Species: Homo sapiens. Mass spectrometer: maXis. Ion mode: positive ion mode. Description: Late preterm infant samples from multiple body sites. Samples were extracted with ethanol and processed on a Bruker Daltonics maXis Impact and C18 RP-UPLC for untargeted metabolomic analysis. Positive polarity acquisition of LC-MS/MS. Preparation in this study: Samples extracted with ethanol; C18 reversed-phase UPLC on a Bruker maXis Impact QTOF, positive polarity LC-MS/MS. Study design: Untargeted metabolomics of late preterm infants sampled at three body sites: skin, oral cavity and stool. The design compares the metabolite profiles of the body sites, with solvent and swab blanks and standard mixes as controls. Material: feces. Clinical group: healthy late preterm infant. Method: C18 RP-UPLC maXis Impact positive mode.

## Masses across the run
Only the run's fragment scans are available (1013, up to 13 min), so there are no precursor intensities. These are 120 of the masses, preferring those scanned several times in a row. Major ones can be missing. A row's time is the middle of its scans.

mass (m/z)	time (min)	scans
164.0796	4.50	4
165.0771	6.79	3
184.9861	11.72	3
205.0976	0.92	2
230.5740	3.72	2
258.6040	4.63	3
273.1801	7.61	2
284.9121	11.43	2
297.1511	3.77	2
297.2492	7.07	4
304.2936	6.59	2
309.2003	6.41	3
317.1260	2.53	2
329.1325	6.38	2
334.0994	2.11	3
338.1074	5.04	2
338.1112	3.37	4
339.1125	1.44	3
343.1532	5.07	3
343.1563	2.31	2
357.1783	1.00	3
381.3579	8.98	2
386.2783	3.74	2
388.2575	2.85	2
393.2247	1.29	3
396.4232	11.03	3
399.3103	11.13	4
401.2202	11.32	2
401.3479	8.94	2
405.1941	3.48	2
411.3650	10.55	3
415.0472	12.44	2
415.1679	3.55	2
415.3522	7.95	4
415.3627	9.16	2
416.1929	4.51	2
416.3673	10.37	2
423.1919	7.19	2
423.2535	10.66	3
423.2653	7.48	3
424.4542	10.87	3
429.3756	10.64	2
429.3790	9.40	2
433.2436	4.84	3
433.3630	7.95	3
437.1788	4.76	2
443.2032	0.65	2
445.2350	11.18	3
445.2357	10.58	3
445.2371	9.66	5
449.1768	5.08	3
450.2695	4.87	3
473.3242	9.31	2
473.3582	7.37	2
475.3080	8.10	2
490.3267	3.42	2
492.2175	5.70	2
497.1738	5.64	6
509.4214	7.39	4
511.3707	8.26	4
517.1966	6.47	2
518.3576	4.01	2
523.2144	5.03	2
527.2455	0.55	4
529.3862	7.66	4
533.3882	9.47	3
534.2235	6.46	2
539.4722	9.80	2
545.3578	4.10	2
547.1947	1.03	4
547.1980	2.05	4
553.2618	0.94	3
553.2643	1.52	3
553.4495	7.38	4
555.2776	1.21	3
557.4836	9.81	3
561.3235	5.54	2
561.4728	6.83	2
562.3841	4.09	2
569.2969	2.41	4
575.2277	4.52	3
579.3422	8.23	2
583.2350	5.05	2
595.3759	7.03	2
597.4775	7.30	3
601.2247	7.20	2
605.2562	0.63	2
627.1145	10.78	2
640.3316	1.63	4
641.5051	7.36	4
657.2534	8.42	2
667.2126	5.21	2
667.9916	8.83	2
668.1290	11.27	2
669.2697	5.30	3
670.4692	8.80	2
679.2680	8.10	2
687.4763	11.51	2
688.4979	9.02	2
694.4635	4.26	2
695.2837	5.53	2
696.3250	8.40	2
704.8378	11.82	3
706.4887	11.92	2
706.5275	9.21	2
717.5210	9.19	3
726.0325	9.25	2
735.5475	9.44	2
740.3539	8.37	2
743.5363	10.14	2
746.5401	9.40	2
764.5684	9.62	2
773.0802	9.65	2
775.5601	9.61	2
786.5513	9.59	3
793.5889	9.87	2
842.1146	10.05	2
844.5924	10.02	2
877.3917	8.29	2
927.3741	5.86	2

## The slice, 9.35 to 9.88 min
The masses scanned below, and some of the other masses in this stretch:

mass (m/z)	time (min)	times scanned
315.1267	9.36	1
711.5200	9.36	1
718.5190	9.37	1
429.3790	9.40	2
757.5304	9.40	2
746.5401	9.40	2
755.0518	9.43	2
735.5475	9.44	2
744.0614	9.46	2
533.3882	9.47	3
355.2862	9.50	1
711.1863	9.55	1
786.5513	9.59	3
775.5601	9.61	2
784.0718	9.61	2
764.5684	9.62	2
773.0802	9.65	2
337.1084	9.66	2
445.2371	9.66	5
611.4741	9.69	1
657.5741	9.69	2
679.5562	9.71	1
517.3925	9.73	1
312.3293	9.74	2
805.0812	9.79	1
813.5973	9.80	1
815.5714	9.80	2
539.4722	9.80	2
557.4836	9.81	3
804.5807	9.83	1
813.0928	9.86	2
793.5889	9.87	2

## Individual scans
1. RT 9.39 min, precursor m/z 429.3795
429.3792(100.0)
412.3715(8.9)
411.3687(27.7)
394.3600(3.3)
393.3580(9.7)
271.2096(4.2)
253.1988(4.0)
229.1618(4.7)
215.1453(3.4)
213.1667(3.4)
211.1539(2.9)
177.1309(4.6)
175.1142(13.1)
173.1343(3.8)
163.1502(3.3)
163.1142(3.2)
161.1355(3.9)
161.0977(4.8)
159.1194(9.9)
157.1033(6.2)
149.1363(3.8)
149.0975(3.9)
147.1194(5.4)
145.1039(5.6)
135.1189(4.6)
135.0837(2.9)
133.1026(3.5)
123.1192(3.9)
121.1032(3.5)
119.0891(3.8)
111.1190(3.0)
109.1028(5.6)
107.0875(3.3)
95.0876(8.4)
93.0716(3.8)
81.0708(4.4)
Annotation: Assigned product ions: 411.3687 C29H47O+, 175.1142 C12H15O+, 159.1194 C12H15+. [M+H]+ of C29H48O2; a weak lead is CCC(CCC(C)C1CCC2C3C(=O)C=C4CC(O)CCC4(C)C3CCC12C)C(C)C or something close to it.
Structure candidates for C29H48O2 [M+H]+, most likely first:
CCC(CCC(C)C1CCC2C3C(=O)C=C4CC(O)CCC4(C)C3CCC12C)C(C)C 35%
CCC(CCC(C)C1CCC2C3C(C=O)=C4CC(O)CCC4(C)C3CCC12C)C(C)C 7%
Stigmastane-3,6-dione, CCC(CCC(C)C1CCC2C3CC(=O)C4CC(=O)CCC4(C)C3CCC12C)C(C)C 5%
none of these 53%

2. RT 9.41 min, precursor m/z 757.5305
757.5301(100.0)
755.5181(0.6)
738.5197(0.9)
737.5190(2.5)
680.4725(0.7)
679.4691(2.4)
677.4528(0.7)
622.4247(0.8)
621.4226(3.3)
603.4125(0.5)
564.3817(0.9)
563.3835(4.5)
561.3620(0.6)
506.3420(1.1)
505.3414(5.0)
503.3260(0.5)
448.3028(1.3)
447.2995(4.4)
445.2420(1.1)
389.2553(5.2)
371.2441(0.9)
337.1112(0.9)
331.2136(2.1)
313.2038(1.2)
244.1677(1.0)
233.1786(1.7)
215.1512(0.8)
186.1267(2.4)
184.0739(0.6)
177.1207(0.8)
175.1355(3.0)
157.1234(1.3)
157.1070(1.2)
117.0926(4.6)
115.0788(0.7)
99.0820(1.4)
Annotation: Ion formula probably C42H75N2NaO6P+. This ion alone may not settle the call.

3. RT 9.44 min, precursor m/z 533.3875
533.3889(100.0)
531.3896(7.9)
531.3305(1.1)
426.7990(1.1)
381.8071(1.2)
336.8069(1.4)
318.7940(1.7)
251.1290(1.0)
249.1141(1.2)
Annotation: Ion formula probably C30H54NaO6+. This ion alone may not settle the call.

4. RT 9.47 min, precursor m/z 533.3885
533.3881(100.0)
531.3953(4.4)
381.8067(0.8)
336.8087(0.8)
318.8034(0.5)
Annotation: Ion formula probably C30H54NaO6+. This ion alone may not settle the call.

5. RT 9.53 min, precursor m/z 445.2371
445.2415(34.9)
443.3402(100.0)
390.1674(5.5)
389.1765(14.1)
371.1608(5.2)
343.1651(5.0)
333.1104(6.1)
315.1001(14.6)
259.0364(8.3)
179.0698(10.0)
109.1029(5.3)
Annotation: Ion formula probably C20H39NaO7P+. A better scan would help confirm this.

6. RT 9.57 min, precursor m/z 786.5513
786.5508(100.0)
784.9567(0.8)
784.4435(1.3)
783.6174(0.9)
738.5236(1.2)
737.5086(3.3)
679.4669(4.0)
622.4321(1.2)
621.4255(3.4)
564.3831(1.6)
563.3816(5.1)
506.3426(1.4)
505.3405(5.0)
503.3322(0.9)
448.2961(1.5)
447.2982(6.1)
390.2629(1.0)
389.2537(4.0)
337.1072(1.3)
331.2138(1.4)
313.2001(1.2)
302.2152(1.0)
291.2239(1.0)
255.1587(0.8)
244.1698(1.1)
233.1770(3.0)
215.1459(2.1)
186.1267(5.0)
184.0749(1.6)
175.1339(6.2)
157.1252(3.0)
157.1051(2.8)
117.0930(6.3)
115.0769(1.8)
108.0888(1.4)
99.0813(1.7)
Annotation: A weak lead: PC O-36:6, C44H78NO7P, [M+Na]+. This ion alone may not settle the call.

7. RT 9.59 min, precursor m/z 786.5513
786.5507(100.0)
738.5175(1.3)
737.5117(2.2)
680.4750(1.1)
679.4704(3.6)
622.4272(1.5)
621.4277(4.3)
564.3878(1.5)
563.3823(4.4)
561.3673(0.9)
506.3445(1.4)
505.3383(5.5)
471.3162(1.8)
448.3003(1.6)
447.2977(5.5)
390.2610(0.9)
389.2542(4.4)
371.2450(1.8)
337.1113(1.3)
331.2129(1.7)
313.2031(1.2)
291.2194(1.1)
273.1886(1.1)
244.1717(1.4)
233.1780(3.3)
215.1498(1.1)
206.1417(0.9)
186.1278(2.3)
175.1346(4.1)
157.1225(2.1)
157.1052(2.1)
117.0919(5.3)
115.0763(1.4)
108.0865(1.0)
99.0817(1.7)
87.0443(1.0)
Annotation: Ion formula probably C44H78NNaO7P+. This ion alone may not settle the call.

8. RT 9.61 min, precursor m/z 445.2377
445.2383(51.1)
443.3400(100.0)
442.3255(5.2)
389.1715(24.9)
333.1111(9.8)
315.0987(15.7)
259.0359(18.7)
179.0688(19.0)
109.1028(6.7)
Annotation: Ion formula probably C20H39NaO7P+. A better scan would help confirm this.

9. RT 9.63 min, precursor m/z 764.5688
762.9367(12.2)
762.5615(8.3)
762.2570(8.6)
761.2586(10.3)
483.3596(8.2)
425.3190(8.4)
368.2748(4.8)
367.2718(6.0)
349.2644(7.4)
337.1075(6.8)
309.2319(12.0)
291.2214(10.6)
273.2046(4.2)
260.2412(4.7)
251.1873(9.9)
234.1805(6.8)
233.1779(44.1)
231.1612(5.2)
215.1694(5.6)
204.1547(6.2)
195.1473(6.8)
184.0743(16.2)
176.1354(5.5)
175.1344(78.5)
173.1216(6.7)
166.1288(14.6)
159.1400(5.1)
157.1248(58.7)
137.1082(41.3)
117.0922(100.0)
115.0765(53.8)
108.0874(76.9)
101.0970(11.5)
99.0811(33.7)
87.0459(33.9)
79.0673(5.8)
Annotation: Appears at about the same time as scan 6, and together they fit one molecule, C44H78NO7P, as [M+Na]+ there and [M+H]+ here. A weak lead: PC O-36:6, C44H78NO7P, [M+H]+. A better scan would help confirm this.

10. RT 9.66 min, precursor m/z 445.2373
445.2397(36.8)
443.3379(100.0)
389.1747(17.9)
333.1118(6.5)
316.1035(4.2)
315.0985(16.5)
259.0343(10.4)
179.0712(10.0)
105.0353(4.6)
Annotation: Ion formula probably C20H39NaO7P+. A better scan would help confirm this.

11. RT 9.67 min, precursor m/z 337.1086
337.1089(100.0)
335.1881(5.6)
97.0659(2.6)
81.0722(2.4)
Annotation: Ion formula probably C18H18NaO5+. A better scan would help confirm this.

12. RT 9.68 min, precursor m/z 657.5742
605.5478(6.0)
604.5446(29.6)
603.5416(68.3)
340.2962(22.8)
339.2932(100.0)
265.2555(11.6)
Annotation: Ion formula probably C39H77O7+.

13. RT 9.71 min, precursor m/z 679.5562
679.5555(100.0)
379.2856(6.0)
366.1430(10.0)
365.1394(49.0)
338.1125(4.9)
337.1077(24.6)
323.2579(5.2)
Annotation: Ion formula probably C39H76NaO7+. This ion alone may not settle the call.

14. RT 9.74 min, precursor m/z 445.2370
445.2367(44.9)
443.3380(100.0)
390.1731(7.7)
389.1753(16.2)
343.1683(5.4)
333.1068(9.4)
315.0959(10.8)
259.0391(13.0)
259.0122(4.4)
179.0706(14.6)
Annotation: Ion formula probably C20H39NaO7P+. A better scan would help confirm this.

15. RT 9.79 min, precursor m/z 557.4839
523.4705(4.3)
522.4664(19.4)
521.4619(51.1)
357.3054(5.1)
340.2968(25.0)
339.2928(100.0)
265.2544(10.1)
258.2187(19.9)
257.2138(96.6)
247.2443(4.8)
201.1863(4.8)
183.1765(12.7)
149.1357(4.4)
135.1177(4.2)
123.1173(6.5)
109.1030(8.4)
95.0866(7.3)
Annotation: Ion formula probably C33H65O6+. This ion alone may not settle the call.

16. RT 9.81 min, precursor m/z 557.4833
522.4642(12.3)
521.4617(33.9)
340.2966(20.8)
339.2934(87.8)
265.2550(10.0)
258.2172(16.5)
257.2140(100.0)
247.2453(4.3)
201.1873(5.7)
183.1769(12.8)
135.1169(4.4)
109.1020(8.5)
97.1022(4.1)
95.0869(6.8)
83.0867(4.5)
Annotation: Ion formula probably C33H65O6+. This ion alone may not settle the call.

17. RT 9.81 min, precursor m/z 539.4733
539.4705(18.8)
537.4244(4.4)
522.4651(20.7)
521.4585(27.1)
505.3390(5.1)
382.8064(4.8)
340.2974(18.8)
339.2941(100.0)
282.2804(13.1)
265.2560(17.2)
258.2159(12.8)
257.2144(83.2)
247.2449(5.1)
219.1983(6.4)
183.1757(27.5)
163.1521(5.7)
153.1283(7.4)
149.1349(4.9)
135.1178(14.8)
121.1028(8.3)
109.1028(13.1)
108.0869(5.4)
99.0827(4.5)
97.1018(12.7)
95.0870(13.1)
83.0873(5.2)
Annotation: Ion C33H63O5+, likely [M+H]+ of C33H62O5; structure open. Class: Glycerolipids.

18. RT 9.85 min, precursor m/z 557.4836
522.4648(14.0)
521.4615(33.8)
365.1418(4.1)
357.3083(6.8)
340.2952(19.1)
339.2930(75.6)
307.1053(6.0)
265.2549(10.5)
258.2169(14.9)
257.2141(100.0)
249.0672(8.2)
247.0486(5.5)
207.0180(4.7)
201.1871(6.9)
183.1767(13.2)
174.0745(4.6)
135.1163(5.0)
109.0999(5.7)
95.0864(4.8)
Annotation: Ion formula probably C33H65O6+. This ion alone may not settle the call.

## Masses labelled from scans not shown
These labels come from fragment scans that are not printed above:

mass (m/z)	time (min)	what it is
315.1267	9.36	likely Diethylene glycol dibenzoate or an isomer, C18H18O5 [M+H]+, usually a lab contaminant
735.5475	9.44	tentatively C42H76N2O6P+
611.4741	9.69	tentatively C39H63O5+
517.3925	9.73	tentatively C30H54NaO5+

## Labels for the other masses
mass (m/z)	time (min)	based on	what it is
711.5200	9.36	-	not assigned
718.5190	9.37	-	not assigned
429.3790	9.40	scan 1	tentatively CCC(CCC(C)C1CCC2C3C(=O)C=C4CC(O)CCC4(C)C3CCC12C)C(C)C or an isomer, C29H48O2 [M+H]+
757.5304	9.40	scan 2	tentatively C42H75N2NaO6P+
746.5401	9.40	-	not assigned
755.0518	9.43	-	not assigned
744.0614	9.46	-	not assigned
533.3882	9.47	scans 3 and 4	tentatively C30H54NaO6+
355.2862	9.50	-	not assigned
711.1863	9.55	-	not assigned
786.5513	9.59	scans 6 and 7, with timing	probably [M+Na]+ of the molecule that gives 764.5684 (tentatively PC O-36:6)
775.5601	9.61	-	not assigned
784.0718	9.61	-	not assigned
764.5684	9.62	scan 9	tentatively PC O-36:6, C44H78NO7P [M+H]+
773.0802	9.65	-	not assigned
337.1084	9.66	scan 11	tentatively C18H18NaO5+
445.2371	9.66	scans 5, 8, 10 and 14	tentatively C20H39NaO7P+
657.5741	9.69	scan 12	tentatively C39H77O7+
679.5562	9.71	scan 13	tentatively C39H76NaO7+
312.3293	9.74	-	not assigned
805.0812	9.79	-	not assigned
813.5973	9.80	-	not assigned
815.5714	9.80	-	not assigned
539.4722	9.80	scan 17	probably C33H62O5 [M+H]+
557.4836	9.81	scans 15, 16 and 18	tentatively C33H65O6+
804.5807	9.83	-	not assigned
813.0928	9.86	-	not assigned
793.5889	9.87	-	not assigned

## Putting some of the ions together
- At 9.62 min, 2 masses probably come from one molecule, tentatively PC O-36:6 (C44H78NO7P): 764.5684 [M+H]+ and 786.5513 [M+Na]+.